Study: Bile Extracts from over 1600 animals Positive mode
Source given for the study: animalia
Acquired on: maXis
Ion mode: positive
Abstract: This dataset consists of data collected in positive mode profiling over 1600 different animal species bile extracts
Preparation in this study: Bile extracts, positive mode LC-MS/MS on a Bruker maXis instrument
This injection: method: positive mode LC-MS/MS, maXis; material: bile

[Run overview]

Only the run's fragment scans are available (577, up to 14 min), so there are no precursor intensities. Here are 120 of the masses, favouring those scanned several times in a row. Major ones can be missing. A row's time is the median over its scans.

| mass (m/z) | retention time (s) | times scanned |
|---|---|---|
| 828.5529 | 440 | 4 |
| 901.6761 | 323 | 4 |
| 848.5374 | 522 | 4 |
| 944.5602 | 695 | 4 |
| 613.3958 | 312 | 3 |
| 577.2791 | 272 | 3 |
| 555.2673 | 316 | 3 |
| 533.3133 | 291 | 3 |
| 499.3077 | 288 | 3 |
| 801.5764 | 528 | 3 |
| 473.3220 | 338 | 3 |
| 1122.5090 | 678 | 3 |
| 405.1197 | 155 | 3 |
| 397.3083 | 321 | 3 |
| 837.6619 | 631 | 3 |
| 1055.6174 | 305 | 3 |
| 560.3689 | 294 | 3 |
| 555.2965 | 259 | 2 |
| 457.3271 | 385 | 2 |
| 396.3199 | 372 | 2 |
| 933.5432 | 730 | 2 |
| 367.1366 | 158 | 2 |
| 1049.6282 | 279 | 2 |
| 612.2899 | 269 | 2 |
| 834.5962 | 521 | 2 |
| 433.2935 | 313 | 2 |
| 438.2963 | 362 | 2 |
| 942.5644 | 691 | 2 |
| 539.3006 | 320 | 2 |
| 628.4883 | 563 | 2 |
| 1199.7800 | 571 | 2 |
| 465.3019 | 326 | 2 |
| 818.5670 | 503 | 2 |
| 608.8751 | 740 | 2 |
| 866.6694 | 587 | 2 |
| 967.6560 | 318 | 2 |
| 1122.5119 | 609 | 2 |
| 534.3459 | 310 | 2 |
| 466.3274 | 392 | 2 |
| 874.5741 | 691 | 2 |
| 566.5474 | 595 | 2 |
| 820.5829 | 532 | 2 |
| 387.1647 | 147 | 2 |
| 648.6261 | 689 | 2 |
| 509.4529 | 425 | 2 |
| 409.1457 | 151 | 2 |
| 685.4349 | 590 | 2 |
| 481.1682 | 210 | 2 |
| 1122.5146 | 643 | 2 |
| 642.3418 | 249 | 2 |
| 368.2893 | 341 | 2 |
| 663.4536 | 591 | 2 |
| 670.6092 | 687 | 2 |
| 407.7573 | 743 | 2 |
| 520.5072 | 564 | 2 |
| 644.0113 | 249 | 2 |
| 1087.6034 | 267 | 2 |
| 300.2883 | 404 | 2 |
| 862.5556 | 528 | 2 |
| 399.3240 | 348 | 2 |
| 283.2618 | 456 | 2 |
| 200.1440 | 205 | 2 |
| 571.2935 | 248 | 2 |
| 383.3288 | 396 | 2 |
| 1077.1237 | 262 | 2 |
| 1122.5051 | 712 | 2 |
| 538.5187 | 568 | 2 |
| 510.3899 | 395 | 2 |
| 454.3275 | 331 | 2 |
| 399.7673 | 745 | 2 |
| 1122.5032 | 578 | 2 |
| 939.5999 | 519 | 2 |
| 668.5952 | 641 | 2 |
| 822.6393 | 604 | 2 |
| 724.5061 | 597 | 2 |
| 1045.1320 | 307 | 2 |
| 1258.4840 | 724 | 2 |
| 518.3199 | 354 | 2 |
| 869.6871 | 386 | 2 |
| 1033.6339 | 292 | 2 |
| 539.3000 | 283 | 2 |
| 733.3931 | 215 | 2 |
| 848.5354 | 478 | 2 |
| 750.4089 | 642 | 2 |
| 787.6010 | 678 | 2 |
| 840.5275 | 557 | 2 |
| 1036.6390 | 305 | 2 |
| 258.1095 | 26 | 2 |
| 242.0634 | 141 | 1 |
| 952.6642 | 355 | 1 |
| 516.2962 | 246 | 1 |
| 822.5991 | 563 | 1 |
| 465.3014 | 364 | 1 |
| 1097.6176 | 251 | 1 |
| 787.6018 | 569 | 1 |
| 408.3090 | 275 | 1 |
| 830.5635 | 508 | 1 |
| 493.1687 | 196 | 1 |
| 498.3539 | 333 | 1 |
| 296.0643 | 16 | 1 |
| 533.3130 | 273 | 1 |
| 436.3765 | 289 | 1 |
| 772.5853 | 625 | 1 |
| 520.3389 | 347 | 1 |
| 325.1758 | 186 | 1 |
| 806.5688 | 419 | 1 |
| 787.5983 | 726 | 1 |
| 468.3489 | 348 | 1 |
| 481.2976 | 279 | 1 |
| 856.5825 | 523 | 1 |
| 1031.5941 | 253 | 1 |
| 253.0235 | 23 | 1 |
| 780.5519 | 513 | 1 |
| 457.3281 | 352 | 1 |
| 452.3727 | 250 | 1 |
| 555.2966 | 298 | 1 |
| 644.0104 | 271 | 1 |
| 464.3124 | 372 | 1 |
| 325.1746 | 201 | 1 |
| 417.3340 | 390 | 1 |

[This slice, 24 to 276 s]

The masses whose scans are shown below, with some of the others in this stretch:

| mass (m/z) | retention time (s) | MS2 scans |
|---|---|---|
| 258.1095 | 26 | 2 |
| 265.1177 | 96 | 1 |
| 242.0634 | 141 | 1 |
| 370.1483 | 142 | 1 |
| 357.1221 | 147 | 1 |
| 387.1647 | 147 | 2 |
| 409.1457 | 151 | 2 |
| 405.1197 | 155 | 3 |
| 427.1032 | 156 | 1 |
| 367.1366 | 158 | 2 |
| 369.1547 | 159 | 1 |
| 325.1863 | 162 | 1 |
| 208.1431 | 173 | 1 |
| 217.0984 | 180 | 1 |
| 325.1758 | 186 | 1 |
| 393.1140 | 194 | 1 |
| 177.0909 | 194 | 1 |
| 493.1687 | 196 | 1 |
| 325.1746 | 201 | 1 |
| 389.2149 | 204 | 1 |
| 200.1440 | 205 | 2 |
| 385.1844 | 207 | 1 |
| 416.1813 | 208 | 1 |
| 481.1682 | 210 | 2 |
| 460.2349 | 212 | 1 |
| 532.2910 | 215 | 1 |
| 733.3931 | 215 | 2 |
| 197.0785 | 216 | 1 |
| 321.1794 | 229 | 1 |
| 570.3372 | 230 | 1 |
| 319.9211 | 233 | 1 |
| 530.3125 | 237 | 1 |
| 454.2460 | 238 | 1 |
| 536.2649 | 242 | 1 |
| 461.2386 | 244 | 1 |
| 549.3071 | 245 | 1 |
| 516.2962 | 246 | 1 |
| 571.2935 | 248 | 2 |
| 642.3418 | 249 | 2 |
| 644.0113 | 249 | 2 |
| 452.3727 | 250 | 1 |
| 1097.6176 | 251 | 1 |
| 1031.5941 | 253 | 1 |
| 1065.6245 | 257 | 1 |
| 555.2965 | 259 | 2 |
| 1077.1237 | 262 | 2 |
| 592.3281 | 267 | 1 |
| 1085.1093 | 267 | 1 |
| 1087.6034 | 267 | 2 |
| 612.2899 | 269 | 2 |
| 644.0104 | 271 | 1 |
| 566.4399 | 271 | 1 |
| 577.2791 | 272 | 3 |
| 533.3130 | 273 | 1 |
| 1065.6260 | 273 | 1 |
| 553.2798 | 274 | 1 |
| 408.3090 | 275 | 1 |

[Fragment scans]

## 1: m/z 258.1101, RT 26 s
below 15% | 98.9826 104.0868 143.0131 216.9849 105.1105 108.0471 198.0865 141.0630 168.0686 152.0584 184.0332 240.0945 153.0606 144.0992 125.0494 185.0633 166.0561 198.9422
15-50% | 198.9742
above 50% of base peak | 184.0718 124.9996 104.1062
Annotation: Tentative composition C8H21NO6P+. A better scan would help confirm this.
Peak assignments: 104.1062 C5H14NO+; 124.9996 C2H6O4P+; 184.0718 C5H15NO4P+ (loss of C3H6O2)

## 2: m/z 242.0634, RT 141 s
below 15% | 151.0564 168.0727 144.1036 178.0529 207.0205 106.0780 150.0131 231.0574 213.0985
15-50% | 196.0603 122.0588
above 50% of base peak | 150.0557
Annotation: Tentative composition C10H12NO6+. A better scan would help confirm this.
Structure candidates for C10H11NO6 [M+H]+, most likely first: COc1cc(CC(=O)O)c([N+](=O)[O-])cc1OC 0.22; something else 0.78
Peak assignments: 122.0588 C7H8NO+; 150.0557 C8H8NO2+ (loss of C2H4O4); 196.0603 C9H10NO4+ (loss of CH2O2)

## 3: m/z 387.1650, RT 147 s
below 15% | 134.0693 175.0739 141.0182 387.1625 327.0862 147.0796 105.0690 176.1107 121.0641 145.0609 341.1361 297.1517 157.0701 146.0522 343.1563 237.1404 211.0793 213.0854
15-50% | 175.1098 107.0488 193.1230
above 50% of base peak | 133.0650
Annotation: Likely formula C18H26O9 ([M+H]+, ion C18H27O9+).
Peak assignments: 105.0690 C8H9+; 107.0488 C7H7O+; 121.0641 C8H9O+; 133.0650 C9H9O+; 141.0182 C6H5O4+; 147.0796 C10H11O+; 175.0739 C11H11O2+; 193.1230 C12H17O2+; 387.1625 C18H27O9+ precursor

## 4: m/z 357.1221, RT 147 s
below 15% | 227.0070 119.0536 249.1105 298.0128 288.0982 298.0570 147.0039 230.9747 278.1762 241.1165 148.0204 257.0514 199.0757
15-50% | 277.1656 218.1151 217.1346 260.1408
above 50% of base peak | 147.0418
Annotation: Precursor loses SO3 to 277.1656. Ranked ion formulas (unconfirmed): C14H21N4O5S+, score 0.09.

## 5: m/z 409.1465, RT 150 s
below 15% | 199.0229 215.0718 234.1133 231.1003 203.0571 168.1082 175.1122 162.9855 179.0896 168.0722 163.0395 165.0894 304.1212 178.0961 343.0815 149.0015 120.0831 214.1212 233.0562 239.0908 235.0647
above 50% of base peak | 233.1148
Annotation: Comes out with scan 3, and together they fit one molecule, C18H26O9, as [M+H]+ there and [M+Na]+ here. That would make the ion C18H26NaO9+.
Peak assignments: 163.0395 C9H7O3+; 165.0894 C8H14NaO2+; 175.1122 C12H15O+; 199.0229 C8H7O6+; 233.1148 C12H18NaO3+; 239.0908 C12H15O5+

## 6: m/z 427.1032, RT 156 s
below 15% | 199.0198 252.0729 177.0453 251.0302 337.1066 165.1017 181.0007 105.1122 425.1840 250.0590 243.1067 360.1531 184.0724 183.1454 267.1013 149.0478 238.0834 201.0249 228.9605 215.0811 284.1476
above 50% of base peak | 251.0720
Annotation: Precursor loses C6H8O6 to 251.0720. By mass alone: 105.1122 C3H13N4+.

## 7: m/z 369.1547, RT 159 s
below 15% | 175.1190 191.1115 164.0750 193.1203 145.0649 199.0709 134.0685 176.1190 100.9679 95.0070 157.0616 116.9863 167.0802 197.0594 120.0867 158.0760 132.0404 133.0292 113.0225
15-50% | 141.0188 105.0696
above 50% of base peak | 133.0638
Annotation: By mass alone: 141.0188 C6H5O4+, 105.0696 C8H9+.

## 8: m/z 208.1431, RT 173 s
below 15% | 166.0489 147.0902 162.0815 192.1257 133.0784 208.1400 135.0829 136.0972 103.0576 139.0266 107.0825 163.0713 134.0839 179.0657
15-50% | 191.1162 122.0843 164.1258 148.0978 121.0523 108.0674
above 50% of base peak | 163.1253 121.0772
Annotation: Likely formula C11H17N3O ([M+H]+, ion C11H18N3O+). Some main peaks are unassigned, so the spectrum may be mixed.

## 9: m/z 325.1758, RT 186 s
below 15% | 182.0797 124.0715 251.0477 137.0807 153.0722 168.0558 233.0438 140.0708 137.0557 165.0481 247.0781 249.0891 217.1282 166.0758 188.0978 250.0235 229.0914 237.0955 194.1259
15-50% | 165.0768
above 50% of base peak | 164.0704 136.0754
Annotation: Tentative composition C16H25N2O5+. The call may need more than this one scan.
Peak assignments: 136.0754 C8H10NO+; 164.0704 C9H10NO2+; 182.0797 C9H12NO3+

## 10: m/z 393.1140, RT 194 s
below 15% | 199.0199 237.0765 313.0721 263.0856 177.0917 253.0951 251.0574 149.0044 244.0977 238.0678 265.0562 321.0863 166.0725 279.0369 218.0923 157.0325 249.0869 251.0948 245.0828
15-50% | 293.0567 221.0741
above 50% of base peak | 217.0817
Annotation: Precursor loses C6H8O6 to 217.0817. Ranked ion formulas (unconfirmed): C15H25N2O6S2+, score 0.13.

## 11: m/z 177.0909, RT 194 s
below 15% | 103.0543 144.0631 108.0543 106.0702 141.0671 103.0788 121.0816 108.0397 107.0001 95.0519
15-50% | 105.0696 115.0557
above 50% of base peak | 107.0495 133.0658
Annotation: Tentative composition C11H13O2+. Another ion of the same compound would help confirm this.
Peak assignments: 103.0543 C8H7+ (loss of C3H6O2); 105.0696 C8H9+ (loss of C3H4O2); 107.0495 C7H7O+ (loss of C4H6O)

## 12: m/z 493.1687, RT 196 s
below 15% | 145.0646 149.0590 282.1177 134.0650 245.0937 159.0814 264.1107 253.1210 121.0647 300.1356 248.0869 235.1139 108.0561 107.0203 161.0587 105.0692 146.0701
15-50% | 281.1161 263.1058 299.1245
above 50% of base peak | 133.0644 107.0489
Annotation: Likely formula C24H28O11 ([M+H]+, ion C24H29O11+).
Peak assignments: 107.0489 C7H7O+; 121.0647 C8H9O+; 133.0644 C9H9O+; 145.0646 C10H9O+; 149.0590 C9H9O2+; 159.0814 C11H11O+; 253.1210 C17H17O2+; 263.1058 C18H15O2+; 281.1161 C18H17O3+

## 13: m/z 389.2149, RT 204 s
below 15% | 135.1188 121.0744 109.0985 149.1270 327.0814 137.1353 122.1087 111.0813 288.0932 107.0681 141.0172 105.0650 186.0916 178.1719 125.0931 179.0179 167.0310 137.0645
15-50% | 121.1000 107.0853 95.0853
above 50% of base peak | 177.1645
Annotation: The ion is C19H33O8+.
Peak assignments: 95.0853 C7H11+; 107.0853 C8H11+; 111.0813 C7H11O+; 121.1000 C9H13+; 141.0172 C6H5O4+; 177.1645 C13H21+; 179.0179 C5H7O7+

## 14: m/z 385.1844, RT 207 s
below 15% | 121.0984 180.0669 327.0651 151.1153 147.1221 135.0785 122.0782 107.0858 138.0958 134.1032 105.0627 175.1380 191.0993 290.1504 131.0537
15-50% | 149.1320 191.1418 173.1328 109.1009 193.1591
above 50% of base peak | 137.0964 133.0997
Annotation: Likely formula C19H28O8 ([M+H]+, ion C19H29O8+).
Peak assignments: 107.0858 C8H11+; 109.1009 C8H13+; 137.0964 C9H13O+; 149.1320 C11H17+; 173.1328 C13H17+; 191.1418 C13H19O+; 193.1591 C13H21O+

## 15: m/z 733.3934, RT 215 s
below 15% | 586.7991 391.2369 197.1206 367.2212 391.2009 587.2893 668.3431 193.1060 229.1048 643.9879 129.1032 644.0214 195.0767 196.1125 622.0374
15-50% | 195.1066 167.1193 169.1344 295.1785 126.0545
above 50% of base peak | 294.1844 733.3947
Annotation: By mass alone: 169.1344 C9H17N2O+, 129.1032 C6H13N2O+.

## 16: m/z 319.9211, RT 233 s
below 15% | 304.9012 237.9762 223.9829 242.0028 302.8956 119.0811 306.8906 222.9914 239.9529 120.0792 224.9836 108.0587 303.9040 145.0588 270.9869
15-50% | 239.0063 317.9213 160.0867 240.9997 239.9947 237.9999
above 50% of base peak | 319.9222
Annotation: Precursor loses NH3 to 302.8956. By mass alone: 119.0811 C4H11N2O2+.

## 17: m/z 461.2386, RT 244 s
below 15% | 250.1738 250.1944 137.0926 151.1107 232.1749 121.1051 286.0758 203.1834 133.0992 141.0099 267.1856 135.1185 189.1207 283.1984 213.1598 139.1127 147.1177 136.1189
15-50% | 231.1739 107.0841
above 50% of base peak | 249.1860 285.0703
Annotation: By mass alone: 147.1177 C11H15+, 139.1127 C9H15O+.

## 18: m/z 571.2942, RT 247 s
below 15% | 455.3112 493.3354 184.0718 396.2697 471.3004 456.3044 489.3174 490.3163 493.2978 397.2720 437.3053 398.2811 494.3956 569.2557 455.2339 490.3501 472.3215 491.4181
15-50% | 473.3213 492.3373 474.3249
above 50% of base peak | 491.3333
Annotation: Likely formula C27H48O9S ([M+Na]+, ion C27H48NaO9S+).
Peak assignments: 473.3213 C27H46NaO5+ (loss of H2O4S); 491.3333 C27H48NaO6+ (loss of SO3)

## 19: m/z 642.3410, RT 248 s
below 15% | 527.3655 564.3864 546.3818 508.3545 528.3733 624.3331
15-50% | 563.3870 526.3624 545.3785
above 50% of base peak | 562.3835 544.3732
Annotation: Tentative composition C34H53NNaO7S+.
Peak assignments: 544.3732 C34H51NNaO3+ (loss of H2O4S); 562.3835 C34H53NNaO4+ (loss of SO3)

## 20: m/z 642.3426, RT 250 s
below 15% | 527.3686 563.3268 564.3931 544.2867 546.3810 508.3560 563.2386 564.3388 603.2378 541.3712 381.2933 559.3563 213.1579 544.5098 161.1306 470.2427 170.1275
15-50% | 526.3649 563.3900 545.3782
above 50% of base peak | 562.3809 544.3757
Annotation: Tentative composition C34H53NNaO7S+.

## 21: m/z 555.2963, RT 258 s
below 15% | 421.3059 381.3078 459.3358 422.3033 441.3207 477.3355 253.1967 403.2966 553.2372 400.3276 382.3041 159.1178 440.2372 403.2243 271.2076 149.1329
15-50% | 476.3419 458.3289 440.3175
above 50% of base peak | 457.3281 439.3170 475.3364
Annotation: The ion is C27H48NaO8S+.

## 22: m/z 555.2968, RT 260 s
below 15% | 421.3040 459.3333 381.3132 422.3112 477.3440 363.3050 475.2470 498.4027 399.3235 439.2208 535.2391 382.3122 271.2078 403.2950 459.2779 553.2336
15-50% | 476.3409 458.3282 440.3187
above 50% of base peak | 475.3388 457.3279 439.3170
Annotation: The ion is C27H48NaO8S+. Likely class: Steroids and steroid derivatives.
Peak assignments: 457.3279 C27H46NaO4+ (loss of H2O4S); 475.3388 C27H48NaO5+ (loss of SO3)

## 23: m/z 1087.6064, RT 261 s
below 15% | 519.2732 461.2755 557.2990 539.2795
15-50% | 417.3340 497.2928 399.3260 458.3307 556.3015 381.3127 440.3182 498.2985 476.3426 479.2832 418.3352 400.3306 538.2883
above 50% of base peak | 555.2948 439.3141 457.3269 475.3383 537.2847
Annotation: The ion is C54H96NaO16S2+.

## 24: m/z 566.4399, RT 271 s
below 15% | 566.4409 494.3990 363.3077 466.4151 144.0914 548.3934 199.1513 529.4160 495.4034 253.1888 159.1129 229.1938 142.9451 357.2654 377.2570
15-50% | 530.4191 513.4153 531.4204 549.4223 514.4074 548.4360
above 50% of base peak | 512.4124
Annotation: The ion is C33H60NO6+.
Peak assignments: 229.1938 C17H25+; 357.2654 C20H37O5+; 363.3077 C20H43O5+; 494.3990 C33H52NO2+; 495.4034 C30H55O5+ (loss of C3H5NO); 512.4124 C33H54NO3+ (loss of 3 H2O); 514.4074 C29H56NO6+ (loss of C4H4); 530.4191 C33H56NO4+ (loss of 2 H2O); 566.4409 C33H60NO6+ precursor

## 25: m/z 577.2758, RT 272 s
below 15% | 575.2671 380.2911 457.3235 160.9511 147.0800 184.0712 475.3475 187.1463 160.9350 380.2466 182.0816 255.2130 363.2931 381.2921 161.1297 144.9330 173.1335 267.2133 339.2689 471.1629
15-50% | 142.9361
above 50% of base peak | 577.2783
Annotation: By mass alone: 173.1335 C13H17+.

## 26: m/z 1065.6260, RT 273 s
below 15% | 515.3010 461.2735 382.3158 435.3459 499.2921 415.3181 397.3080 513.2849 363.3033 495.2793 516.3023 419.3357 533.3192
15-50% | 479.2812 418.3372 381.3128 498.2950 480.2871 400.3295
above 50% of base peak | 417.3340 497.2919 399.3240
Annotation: The ion is C54H97O16S2+.
Structure candidates for C27H48O8S [2M+H]+, most likely first: 5b-Cyprinol sulfate, CC(CCCC(CO)COS(=O)(=O)O)C1CCC2C3C(O)CC4CC(O)CCC4(C)C3CC(O)C12C 0.24; CC(CCCC(CO)COS(=O)(=O)O)C1CCC2C3C(O)CC4CC(O)CCC4(C)C3C(O)CC12C 0.07; CC(CCCC(C)(O)COS(=O)(=O)O)C1CCC2C3C(O)CC4CC(O)CCC4(C)C3CC(O)C12C 0.03; something else 0.66
Peak assignments: 363.3033 C27H39+; 381.3128 C27H41O+; 397.3080 C27H41O2+; 399.3240 C27H43O2+; 415.3181 C27H43O3+; 417.3340 C27H45O3+; 435.3459 C27H47O4+

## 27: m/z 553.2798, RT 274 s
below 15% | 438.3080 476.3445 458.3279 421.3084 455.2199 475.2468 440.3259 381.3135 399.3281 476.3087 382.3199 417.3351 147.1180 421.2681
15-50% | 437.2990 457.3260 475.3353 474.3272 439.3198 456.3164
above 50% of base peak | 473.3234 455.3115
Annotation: Likely formula C27H46O8S ([M+Na]+, ion C27H46NaO8S+). Likely class: Steroids and steroid derivatives.
Peak assignments: 421.3084 C24H46NaO2S+; 455.3115 C27H44NaO4+ (loss of H2O4S); 457.3260 C27H46NaO4+ (loss of O4S); 473.3234 C27H46NaO5+ (loss of SO3); 475.2468 C25H40NaO5S+ (loss of C2H6O3)

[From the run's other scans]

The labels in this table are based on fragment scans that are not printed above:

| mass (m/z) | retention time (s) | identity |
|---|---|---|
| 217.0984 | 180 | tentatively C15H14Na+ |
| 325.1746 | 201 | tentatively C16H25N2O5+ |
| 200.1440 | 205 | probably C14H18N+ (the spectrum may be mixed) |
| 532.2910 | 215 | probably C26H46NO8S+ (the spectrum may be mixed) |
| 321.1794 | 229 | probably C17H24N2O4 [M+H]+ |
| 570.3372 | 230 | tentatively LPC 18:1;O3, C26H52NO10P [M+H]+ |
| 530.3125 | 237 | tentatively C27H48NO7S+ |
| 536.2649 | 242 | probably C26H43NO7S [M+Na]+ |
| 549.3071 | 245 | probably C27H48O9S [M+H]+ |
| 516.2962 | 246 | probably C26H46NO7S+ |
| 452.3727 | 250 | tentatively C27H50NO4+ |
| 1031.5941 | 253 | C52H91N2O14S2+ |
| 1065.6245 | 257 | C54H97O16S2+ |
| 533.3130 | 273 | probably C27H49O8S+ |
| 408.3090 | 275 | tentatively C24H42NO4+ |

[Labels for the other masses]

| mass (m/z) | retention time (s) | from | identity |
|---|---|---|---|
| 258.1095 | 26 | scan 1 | tentatively C8H21NO6P+ |
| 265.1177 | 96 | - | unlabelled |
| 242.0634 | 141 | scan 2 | tentatively C10H12NO6+ |
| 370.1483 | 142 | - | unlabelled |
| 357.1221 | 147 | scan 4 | unlabelled |
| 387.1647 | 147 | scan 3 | probably C18H26O9 [M+H]+ |
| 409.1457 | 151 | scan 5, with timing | probably [M+Na]+ of the molecule that gives 387.1647 (C18H26O9) |
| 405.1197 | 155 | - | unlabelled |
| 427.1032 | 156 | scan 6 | unlabelled |
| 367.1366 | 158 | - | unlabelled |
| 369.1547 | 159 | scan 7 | unlabelled |
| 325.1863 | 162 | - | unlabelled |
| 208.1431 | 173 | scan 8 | probably C11H17N3O [M+H]+ (the spectrum may be mixed) |
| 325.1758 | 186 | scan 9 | tentatively C16H25N2O5+ |
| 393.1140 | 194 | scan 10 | unlabelled |
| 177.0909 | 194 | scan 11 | tentatively C11H13O2+ |
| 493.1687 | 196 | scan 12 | probably C24H28O11 [M+H]+ |
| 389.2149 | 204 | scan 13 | C19H33O8+ |
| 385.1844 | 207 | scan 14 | probably C19H28O8 [M+H]+ |
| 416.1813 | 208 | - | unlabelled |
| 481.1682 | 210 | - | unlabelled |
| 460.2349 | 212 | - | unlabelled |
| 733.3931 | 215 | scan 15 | unlabelled |
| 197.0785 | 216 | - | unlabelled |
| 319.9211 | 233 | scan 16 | unlabelled |
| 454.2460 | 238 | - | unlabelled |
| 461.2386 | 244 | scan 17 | unlabelled |
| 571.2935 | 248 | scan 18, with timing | probably [M+Na]+ of the molecule that gives 549.3071 (C27H48O9S) |
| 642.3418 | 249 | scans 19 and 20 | tentatively C34H53NNaO7S+ |
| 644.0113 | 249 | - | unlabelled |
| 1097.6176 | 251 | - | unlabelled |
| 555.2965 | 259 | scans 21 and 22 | probably C27H48NaO8S+ |
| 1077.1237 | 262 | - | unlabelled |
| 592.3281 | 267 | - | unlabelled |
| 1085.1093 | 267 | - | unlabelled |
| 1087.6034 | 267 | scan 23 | probably C54H96NaO16S2+ |
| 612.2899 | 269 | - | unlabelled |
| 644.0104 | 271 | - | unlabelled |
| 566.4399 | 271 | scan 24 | C33H60NO6+ |
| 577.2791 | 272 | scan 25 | unlabelled |
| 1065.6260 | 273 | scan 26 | C54H97O16S2+ |
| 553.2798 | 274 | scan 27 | probably C27H46O8S [M+Na]+ |

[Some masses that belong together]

- At 147 s, 2 masses probably come from one molecule, C18H26O9: 387.1647 [M+H]+ and 409.1457 [M+Na]+.
- At 245 s, 2 masses probably come from one molecule, C27H48O9S: 549.3071 [M+H]+ and 571.2935 [M+Na]+.